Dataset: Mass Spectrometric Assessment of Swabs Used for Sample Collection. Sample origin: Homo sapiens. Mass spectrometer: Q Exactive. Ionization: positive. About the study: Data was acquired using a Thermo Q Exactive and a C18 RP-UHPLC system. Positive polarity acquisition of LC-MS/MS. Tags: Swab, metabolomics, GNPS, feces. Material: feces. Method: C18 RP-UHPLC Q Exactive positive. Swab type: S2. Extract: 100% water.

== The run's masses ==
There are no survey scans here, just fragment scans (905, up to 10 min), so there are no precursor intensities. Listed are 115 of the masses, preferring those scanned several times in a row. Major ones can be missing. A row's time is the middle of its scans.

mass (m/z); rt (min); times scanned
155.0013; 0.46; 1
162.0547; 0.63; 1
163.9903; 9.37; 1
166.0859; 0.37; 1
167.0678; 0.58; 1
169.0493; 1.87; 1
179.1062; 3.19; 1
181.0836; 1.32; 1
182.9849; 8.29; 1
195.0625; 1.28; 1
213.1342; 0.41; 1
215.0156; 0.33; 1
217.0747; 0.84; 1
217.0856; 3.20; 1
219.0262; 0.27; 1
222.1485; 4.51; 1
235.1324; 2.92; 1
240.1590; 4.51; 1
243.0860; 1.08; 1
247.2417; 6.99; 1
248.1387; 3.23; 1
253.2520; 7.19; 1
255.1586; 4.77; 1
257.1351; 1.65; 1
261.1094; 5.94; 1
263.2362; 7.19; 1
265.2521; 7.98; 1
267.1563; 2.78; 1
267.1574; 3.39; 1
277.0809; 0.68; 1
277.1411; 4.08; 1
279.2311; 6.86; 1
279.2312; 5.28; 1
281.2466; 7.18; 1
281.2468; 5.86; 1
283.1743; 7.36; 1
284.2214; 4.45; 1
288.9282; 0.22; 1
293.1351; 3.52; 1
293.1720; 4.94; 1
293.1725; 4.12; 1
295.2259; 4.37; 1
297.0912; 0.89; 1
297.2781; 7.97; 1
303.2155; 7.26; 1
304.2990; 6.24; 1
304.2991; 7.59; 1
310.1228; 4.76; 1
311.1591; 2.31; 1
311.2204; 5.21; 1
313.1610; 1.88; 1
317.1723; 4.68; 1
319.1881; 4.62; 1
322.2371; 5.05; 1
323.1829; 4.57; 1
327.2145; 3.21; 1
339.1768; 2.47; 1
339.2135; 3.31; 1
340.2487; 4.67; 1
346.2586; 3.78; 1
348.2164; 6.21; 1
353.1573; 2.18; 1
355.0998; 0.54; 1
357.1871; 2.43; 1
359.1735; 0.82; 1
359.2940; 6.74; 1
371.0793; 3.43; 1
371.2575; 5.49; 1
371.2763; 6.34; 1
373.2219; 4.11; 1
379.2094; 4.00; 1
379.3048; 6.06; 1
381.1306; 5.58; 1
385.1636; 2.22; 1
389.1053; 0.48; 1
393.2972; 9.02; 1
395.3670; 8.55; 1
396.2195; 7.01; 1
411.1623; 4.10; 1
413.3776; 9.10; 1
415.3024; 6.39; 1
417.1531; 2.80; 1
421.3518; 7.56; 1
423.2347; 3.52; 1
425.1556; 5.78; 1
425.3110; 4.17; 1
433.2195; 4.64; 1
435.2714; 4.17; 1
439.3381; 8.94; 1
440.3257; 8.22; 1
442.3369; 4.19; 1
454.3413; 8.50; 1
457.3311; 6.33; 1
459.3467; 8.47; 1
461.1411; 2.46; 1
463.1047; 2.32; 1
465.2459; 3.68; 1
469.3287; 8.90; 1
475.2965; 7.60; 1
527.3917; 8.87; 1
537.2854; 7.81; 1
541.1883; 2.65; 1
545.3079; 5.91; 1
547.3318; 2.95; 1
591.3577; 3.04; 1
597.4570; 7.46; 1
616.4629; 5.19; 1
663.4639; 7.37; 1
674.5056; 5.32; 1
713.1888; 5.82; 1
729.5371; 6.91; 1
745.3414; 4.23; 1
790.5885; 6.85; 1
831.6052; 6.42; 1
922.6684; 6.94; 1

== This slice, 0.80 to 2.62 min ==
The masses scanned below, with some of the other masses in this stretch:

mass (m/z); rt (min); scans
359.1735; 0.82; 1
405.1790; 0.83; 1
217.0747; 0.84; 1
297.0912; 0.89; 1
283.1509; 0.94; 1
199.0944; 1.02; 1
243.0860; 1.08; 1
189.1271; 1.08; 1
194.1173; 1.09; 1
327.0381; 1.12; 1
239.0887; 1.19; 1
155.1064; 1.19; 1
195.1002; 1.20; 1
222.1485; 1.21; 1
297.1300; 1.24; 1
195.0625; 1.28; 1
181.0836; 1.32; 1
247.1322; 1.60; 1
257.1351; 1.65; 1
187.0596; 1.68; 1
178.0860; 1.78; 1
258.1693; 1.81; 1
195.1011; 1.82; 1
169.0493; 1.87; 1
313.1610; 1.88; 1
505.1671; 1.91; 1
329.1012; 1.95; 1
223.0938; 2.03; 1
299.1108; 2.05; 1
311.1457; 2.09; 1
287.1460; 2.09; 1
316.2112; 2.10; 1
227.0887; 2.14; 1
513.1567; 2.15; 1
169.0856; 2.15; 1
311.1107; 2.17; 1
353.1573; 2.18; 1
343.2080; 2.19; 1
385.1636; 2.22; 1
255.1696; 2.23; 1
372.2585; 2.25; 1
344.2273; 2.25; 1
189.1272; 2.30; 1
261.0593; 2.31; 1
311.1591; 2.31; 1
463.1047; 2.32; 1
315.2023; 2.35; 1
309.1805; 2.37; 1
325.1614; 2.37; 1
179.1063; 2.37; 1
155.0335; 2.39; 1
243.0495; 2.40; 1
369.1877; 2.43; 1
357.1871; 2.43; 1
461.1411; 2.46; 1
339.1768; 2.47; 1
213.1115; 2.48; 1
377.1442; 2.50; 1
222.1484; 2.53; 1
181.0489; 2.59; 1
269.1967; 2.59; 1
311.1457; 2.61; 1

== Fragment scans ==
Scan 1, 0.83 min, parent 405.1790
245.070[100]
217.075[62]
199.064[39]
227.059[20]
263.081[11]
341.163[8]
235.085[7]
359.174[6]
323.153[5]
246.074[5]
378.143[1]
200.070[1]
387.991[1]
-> Candidate ion formulas, none certain: C16H29N4O6S+, score 0.25. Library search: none.

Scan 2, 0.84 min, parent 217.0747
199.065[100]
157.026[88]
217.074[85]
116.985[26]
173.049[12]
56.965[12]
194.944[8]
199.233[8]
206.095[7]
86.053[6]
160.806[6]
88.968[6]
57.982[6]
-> Likely calcium adduct ion: CaC9H16NONa+.

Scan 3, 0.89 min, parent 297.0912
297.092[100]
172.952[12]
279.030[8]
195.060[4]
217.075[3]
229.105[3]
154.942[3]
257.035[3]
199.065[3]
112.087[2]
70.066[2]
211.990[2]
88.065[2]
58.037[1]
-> By mass alone: 70.066 C4H8N+. Often a marker: 70.066 (proline immonium); isomers are possible. No formula scored well. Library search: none.

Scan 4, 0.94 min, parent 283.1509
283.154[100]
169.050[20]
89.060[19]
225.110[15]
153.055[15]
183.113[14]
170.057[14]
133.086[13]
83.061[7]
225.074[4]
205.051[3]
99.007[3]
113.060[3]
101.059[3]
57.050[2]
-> By mass alone: 133.086 C6H13O3+, 113.060 C6H9O2+, 101.059 C5H9O2+, 89.060 C4H9O2+, 83.061 C4H7N2+. Often a marker: 133.086 (polyethylene glycol unit), 89.060 (polyethylene glycol unit); isomers are possible. No formula scored well. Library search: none.

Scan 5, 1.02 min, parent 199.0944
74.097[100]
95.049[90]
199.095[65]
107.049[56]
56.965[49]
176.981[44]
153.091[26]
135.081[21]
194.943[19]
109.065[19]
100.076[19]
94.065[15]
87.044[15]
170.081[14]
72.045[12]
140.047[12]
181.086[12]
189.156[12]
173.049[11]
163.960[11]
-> By mass alone: 95.049 C6H7O+, 94.065 C6H8N+, 87.044 C4H7O2+. No formula scored well. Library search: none.

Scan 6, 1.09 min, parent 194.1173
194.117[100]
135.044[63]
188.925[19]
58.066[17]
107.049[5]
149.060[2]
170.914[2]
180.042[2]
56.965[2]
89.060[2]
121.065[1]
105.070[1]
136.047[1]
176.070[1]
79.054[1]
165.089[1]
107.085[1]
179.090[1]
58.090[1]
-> Ion C11H16NO2+, likely [M]+ of C11H16NO2; structure open.
Peaks: 58.066 C3H8N+ (loss of C8H8O2) | 107.049 C7H7O+ (loss of C4H9NO) | 135.044 C8H7O2+ (loss of C3H9N) | 194.117 precursor
Candidates for C11H16NO2 [M]+, with the chance of each: 50% (4-carboxyphenyl)methyl-trimethylazanium, C[N+](C)(C)Cc1ccc(C(=O)O)cc1 | 3% (3-carboxyphenyl)methyl-trimethylazanium, C[N+](C)(C)Cc1cccc(C(=O)O)c1 | 47% none of these

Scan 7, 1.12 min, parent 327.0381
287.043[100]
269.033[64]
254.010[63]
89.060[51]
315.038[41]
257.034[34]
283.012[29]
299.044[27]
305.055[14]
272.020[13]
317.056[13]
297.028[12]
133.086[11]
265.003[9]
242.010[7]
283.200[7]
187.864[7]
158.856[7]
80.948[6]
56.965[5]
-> Losses from the precursor: CO to 299.044, CH2O to 297.028. By mass alone: 133.086 C6H13O3+, 89.060 C4H9O2+. Often a marker: 89.060 (polyethylene glycol unit); isomers are possible. No formula scored well. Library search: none.

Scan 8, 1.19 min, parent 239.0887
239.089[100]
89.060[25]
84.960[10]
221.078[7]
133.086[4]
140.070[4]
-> Tentative composition C10H16NaO5+.
Peaks: 89.060 C4H9O2+ (loss of C6H7NaO3) | 133.086 C6H13O3+ (loss of C4H3NaO2) | 221.078 C10H14NaO4+ (loss of H2O) | 239.089 precursor

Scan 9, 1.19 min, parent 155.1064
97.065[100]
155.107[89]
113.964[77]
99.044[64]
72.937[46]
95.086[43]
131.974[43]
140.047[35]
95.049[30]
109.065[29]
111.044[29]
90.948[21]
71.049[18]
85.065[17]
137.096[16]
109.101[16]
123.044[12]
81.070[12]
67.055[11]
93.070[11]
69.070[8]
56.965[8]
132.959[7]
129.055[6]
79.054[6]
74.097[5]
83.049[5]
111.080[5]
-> Ion C9H15O2+, likely [M+H]+ of C9H14O2; structure open.
Peaks: 67.055 C5H7+ (loss of C4H8O2) | 69.070 C5H9+ (loss of C4H6O2) | 71.049 C4H7O+ (loss of C5H8O) | 79.054 C6H7+ (loss of C3H8O2) | 81.070 C6H9+ (loss of C3H6O2) | 83.049 C5H7O+ (loss of C4H8O) | 85.065 C5H9O+ (loss of C4H6O) | 93.070 C7H9+ (loss of C2H6O2) | 95.049 C6H7O+ (loss of C3H8O) | 95.086 C7H11+ (loss of C2H4O2) | 97.065 C6H9O+ (loss of C3H6O) | 99.044 C5H7O2+ (loss of C4H8) | 109.065 C7H9O+ (loss of C2H6O) | 109.101 C8H13+ (loss of CH2O2) | 111.044 C6H7O2+ (loss of C3H8) | 111.080 C7H11O+ (loss of C2H4O) | 137.096 C9H13O+ (loss of H2O) | 155.107 precursor

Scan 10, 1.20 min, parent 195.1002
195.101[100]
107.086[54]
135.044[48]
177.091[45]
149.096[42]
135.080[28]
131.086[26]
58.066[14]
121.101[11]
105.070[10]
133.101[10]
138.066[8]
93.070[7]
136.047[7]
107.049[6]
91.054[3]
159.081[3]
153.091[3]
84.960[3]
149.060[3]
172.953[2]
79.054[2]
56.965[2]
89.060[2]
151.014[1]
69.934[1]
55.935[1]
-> Ion C11H15O3+, likely [M+H]+ of C11H14O3; structure open.
Peaks: 91.054 C7H7+ (loss of C4H8O3) | 93.070 C7H9+ (loss of C4H6O3) | 105.070 C8H9+ (loss of C3H6O3) | 107.049 C7H7O+ (loss of C4H8O2) | 107.086 C8H11+ (loss of C3H4O3) | 121.101 C9H13+ (loss of C2H2O3) | 131.086 C10H11+ (loss of CH2O2 + H2O) | 133.101 C10H13+ (loss of CH2O3) | 135.044 C8H7O2+ (loss of C3H8O) | 135.080 C9H11O+ (loss of C2H4O2) | 149.060 C9H9O2+ (loss of C2H6O) | 149.096 C10H13O+ (loss of CH2O2) | 153.091 C9H13O2+ (loss of C2H2O) | 159.081 C11H11O+ (loss of 2 H2O) | 177.091 C11H13O2+ (loss of H2O) | 195.101 precursor
Candidates for C11H14O3 [M+H]+, with the chance of each: 19% Galiellalactone, CC1C=C2C(=O)OC3CCC(C1)C23O | 6% Dehydrololiolide, (R)-, CC1(C)CC(=O)CC2(C)OC(=O)C=C12 | 4% 4a,5-dimethyl-4,5,6,7-tetrahydroisochromene-1,3-dione, CC1CCC=C2C(=O)OC(=O)CC21C | 3% 8-methyl-2-oxatricyclo[6.3.0.01,5]undecane-3,9-dione, CC12CCC3CC(=O)OC31CCC2=O | 68% none of these

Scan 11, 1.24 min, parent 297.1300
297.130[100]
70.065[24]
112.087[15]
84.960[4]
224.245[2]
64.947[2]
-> By mass alone: 112.087 C5H10N3+, 70.065 C4H8N+. Often a marker: 70.065 (proline immonium); isomers are possible. Candidate ion formulas, none certain: C11H17N6O4+, score 0.44. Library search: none.

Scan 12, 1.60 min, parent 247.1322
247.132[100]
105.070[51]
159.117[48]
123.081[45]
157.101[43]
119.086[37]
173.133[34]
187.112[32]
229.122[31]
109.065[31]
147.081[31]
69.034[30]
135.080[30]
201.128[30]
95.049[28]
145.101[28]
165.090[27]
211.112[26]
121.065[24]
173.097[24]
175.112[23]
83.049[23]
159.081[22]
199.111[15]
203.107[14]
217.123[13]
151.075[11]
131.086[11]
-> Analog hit: Rupestonic acid | C=C(C(=O)O)C1CCC(C)C2CC(=O)C(C)=C2C1 | [M+H]+ | delta -2.0157 | -H2. Formula C15H18O3, [M+H]+. Treat the relationship as a lead only.
Peaks: 69.034 C4H5O+ (loss of C11H14O2) | 83.049 C5H7O+ (loss of C10H12O2) | 95.049 C6H7O+ (loss of C9H12O2) | 105.070 C8H9+ (loss of C7H10O3) | 109.065 C7H9O+ (loss of C8H10O2) | 119.086 C9H11+ (loss of C6H8O3) | 121.065 C8H9O+ (loss of C7H10O2) | 123.081 C8H11O+ (loss of C7H8O2) | 131.086 C10H11+ (loss of C5H8O3) | 135.080 C9H11O+ (loss of C6H8O2) | 145.101 C11H13+ (loss of C4H6O3) | 147.081 C10H11O+ (loss of C5H8O2) | 151.075 C9H11O2+ (loss of C6H8O) | 157.101 C12H13+ (loss of C3H6O3) | 159.081 C11H11O+ (loss of C4H8O2) | 159.117 C12H15+ (loss of C3H4O3) | 173.097 C12H13O+ (loss of C3H6O2) | 173.133 C13H17+ (loss of C2H2O3) | 175.112 C12H15O+ (loss of C3H4O2) | 187.112 C13H15O+ (loss of C2H4O2) | 201.128 C14H17O+ (loss of CH2O2) | 211.112 C15H15O+ (loss of 2 H2O) | 229.122 C15H17O2+ (loss of H2O) | 247.132 precursor

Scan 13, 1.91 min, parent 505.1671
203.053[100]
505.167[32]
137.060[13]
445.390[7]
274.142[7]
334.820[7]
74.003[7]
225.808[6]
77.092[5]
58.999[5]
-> [M+Na]+ of C23H30O11; a weak lead is Hovetrichoside A, COc1cc(C(CO)C(OC2OC(CO)C(O)C(O)C2O)c2ccc(O)c(OC)c2)ccc1O or something close to it.
Peaks: 137.060 C8H9O2+ | 203.053 C6H12NaO6+ | 505.167 precursor

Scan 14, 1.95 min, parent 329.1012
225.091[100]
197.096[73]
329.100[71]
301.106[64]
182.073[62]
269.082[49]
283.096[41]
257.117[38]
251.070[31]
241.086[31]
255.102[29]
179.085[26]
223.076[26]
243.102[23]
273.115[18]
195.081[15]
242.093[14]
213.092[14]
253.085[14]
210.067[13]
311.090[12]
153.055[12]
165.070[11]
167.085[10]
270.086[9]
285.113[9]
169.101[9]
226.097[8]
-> Ion C18H17O6+, likely [M+H]+ of C18H16O6; structure open.
Peaks: 153.055 C8H9O3+ (loss of C10H8O3) | 165.070 C13H9+ (loss of C5H8O6) | 167.085 C13H11+ (loss of C5H6O6) | 169.101 C13H13+ (loss of C5H4O6) | 179.085 C14H11+ (loss of C4H6O6) | 182.073 C13H10O+• | 195.081 C14H11O+ (loss of C4H6O5) | 197.096 C14H13O+ (loss of C4H4O5) | 210.067 C14H10O2+• | 213.092 C14H13O2+ (loss of C4H4O4) | 223.076 C15H11O2+ (loss of C3H6O4) | 225.091 C15H13O2+ (loss of C3H4O4) | 241.086 C15H13O3+ (loss of C3H4O3) | 242.093 C15H14O3+• | 243.102 C15H15O3+ (loss of C3H2O3) | 251.070 C16H11O3+ (loss of C2H6O3) | 253.085 C16H13O3+ (loss of C2H4O3) | 255.102 C16H15O3+ (loss of C2H2O3) | 257.117 C16H17O3+ (loss of C2O3) | 283.096 C17H15O4+ (loss of CH2O2) | 301.106 C17H17O5+ (loss of CO) | 329.100 precursor

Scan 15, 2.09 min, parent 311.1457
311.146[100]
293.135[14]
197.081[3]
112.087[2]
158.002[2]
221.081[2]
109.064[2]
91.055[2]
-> The ion is C14H24NaO6+.
Peaks: 91.055 C7H7+ | 109.064 C7H9O+ | 197.081 C10H13O4+ | 293.135 C14H22NaO5+ (loss of H2O) | 311.146 precursor

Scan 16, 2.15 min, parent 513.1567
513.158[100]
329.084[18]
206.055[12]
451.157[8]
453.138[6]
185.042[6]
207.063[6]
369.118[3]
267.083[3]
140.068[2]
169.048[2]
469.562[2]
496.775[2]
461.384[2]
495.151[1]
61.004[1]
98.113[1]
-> Ion C21H30NaO13+, likely [M+Na]+ of C21H30O13; structure open. Class: Saccharolipids.
Peaks: 169.048 C6H10NaO4+ | 185.042 C6H10NaO5+ | 206.055 C9H11NaO4+• | 207.063 C9H12NaO4+ | 329.084 C12H18NaO9+ (loss of C9H12O4) | 369.118 C17H21O9+ (loss of C4H9NaO4) | 451.157 C20H28NaO10+ (loss of CH2O3) | 513.158 precursor
Candidates for C21H30O13 [M+Na]+, with the chance of each: 15% COc1cc(CO)cc(OC)c1OC1OC(COC(=O)CC(C)(O)CC(=O)O)C(O)C(O)C1O (in silico) | 6% COc1cc(OC2OC(COC(=O)CC(C)(O)CC(=O)O)C(O)C(O)C2O)cc(OC)c1OC (in silico) | 79% none of these

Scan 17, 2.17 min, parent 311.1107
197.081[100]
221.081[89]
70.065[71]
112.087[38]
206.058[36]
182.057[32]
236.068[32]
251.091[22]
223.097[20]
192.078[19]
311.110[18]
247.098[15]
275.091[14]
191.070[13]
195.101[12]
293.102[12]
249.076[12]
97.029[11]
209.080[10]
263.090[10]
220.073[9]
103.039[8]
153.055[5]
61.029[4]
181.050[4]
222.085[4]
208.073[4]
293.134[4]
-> Losses from the precursor: H2O to 293.102, 2 H2O to 275.091, C2H4O2 to 251.091. By mass alone: 112.087 C5H10N3+, 103.039 C4H7O3+, 97.029 C5H5O2+, 70.065 C4H8N+. Often a marker: 70.065 (proline immonium); isomers are possible. No formula scored well. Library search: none.

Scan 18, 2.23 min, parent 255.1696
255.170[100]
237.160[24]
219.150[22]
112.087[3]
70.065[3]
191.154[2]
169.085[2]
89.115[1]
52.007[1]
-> Ion C13H23N2O3+, likely [M+H]+ of C13H22N2O3; structure open.
Peaks: 70.065 C4H8N+ (loss of C9H15NO3) | 169.085 C9H13O3+ (loss of C4H10N2) | 191.154 C12H19N2+ (loss of CH2O2 + H2O) | 219.150 C13H19N2O+ (loss of 2 H2O) | 237.160 C13H21N2O2+ (loss of H2O) | 255.170 precursor
Candidates for C13H22N2O3 [M+H]+, with the chance of each: 11% O=C(O)CCCCCCCCC(O)c1cnc[nH]1 (in silico) | 89% none of these

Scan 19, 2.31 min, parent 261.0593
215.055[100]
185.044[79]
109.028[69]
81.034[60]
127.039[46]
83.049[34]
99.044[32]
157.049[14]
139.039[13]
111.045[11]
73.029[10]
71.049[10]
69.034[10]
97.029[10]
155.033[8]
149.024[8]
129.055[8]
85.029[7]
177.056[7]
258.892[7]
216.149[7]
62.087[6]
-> Tentative composition C10H13O8+.
Peaks: 69.034 C4H5O+ (loss of C6H8O7) | 71.049 C4H7O+ (loss of C6H6O7) | 73.029 C3H5O2+ (loss of C7H8O6) | 81.034 C5H5O+ (loss of C5H8O7) | 83.049 C5H7O+ (loss of C5H6O7) | 85.029 C4H5O2+ (loss of C6H8O6) | 97.029 C5H5O2+ (loss of C5H8O6) | 99.044 C5H7O2+ (loss of C5H6O6) | 109.028 C6H5O2+ (loss of C4H8O6) | 111.045 C6H7O2+ (loss of C4H6O6) | 127.039 C6H7O3+ (loss of C4H6O5) | 129.055 C6H9O3+ (loss of C4H4O5) | 139.039 C7H7O3+ (loss of C3H6O5) | 149.024 C8H5O3+ | 155.033 C7H7O4+ (loss of C3H6O4) | 157.049 C7H9O4+ (loss of C3H4O4) | 185.044 C8H9O5+ (loss of C2H4O3) | 215.055 C9H11O6+ (loss of CH2O2)

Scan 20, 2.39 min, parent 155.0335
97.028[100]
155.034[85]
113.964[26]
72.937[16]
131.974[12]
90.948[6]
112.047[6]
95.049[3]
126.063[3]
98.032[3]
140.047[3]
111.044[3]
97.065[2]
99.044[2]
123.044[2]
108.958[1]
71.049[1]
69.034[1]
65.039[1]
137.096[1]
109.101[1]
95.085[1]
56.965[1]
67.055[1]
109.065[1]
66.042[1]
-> Tentative composition C7H7O4+.
Peaks: 97.028 C5H5O2+ (loss of C2H2O2) | 155.034 precursor
Candidates for C7H6O4 [M+H]+, with the chance of each: 14% 1,3-benzodioxole-5,6-diol, Oc1cc2c(cc1O)OCO2 | 13% 1,3-benzodioxole-4,6-diol, Oc1cc(O)c2c(c1)OCO2 | 5% 1,3-benzodioxole-4,5-diol, Oc1ccc2c(c1O)OCO2 | 3% 1,3-benzodioxole-4,7-diol, Oc1ccc(O)c2c1OCO2 | 3% 3-prop-2-ynyl-1,4-dioxane-2,6-dione, C#CCC1OCC(=O)OC1=O | 62% none of these

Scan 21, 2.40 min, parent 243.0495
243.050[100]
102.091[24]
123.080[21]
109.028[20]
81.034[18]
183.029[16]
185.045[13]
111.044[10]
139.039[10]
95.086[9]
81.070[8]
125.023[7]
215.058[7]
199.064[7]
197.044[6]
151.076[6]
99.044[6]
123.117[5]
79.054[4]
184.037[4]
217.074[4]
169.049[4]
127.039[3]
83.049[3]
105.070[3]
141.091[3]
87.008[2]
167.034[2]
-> Tentative composition C10H11O7+.
Peaks: 79.054 C6H7+ (loss of C4H4O7) | 81.034 C5H5O+ (loss of C5H6O6) | 81.070 C6H9+ (loss of C4H2O7) | 83.049 C5H7O+ (loss of C5H4O6) | 87.008 C3H3O3+ (loss of C7H8O4) | 99.044 C5H7O2+ (loss of C5H4O5) | 109.028 C6H5O2+ (loss of C4H6O5) | 111.044 C6H7O2+ (loss of C4H4O5) | 125.023 C6H5O3+ (loss of C4H6O4) | 127.039 C6H7O3+ (loss of C4H4O4) | 139.039 C7H7O3+ (loss of C3H4O4) | 167.034 C8H7O4+ (loss of C2H4O3) | 169.049 C8H9O4+ (loss of C2H2O3) | 183.029 C8H7O5+ (loss of C2H4O2) | 184.037 C8H8O5+• | 185.045 C8H9O5+ (loss of C2H2O2) | 197.044 C9H9O5+ (loss of CH2O2) | 243.050 precursor

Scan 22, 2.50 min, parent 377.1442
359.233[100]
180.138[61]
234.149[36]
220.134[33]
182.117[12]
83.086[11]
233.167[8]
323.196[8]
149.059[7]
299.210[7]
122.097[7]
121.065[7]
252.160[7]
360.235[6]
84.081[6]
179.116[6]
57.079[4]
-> The ion is C17H21N4O6+. Class: Pteridines and derivatives. This scan alone may not settle the call.
Peaks: 83.086 C6H11+ | 84.081 C5H10N+ | 121.065 C8H9O+ | 122.097 C8H12N+ | 149.059 C9H9O2+ | 180.138 C11H18NO+ (loss of C6H3N3O5) | 182.117 C10H16NO2+ (loss of C7H5N3O4) | 220.134 C13H18NO2+ (loss of C4H3N3O4) | 234.149 C14H20NO2+ (loss of C3HN3O4)

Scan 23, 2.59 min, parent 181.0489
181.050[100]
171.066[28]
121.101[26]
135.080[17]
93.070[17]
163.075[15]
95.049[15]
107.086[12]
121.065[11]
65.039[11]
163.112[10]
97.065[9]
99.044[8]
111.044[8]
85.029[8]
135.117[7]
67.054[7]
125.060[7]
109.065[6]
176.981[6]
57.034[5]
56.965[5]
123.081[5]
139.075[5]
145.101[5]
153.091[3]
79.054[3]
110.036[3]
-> The ion is C9H9O4+. Possibly formed in the source.

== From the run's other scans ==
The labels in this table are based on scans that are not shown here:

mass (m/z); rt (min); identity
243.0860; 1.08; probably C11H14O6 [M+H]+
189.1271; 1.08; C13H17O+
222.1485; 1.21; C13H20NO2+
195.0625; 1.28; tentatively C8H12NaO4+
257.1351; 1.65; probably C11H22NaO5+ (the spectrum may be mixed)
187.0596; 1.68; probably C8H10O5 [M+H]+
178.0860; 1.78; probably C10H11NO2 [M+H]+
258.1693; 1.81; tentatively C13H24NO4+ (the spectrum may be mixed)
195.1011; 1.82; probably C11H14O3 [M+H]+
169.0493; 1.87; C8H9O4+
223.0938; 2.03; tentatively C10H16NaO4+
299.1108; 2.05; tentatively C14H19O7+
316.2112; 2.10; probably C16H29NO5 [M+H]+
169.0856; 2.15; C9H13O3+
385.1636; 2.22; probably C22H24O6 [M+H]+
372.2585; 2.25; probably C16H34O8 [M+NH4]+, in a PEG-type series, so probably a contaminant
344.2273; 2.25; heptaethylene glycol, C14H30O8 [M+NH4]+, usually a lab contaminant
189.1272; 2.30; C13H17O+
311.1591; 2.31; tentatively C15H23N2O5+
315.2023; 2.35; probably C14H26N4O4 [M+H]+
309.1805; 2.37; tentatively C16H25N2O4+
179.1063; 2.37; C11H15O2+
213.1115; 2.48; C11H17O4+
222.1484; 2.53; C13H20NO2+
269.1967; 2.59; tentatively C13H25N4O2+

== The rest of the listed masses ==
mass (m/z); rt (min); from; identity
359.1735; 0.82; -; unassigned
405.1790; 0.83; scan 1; unassigned
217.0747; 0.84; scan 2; probably a calcium adduct ion
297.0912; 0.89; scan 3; unassigned
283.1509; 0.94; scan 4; unassigned
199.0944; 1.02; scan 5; unassigned
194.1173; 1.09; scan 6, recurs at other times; probably C11H16NO2 [M]+ (perhaps background, or a peak's tail)
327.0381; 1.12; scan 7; unassigned
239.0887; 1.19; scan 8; tentatively C10H16NaO5+
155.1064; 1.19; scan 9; probably C9H14O2 [M+H]+
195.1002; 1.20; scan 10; probably C11H14O3 [M+H]+
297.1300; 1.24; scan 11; unassigned
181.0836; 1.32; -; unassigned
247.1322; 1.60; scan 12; probably C15H18O3 [M+H]+
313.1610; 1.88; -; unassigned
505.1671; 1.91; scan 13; tentatively Hovetrichoside A or an isomer, C23H30O11 [M+Na]+
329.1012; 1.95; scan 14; probably C18H16O6 [M+H]+
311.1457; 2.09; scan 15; C14H24NaO6+
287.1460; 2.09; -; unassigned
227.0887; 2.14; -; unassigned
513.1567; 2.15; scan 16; probably C21H30O13 [M+Na]+
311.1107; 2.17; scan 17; unassigned
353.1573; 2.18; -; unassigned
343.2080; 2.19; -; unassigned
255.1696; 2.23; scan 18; probably C13H22N2O3 [M+H]+
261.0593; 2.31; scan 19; tentatively C10H13O8+
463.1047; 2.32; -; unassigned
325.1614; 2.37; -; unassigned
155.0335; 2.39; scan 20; tentatively C7H7O4+
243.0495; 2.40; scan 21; tentatively C10H11O7+
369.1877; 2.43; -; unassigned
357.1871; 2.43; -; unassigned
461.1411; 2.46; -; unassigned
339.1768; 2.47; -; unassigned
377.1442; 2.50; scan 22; probably C17H21N4O6+
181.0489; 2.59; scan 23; probably C9H9O4+
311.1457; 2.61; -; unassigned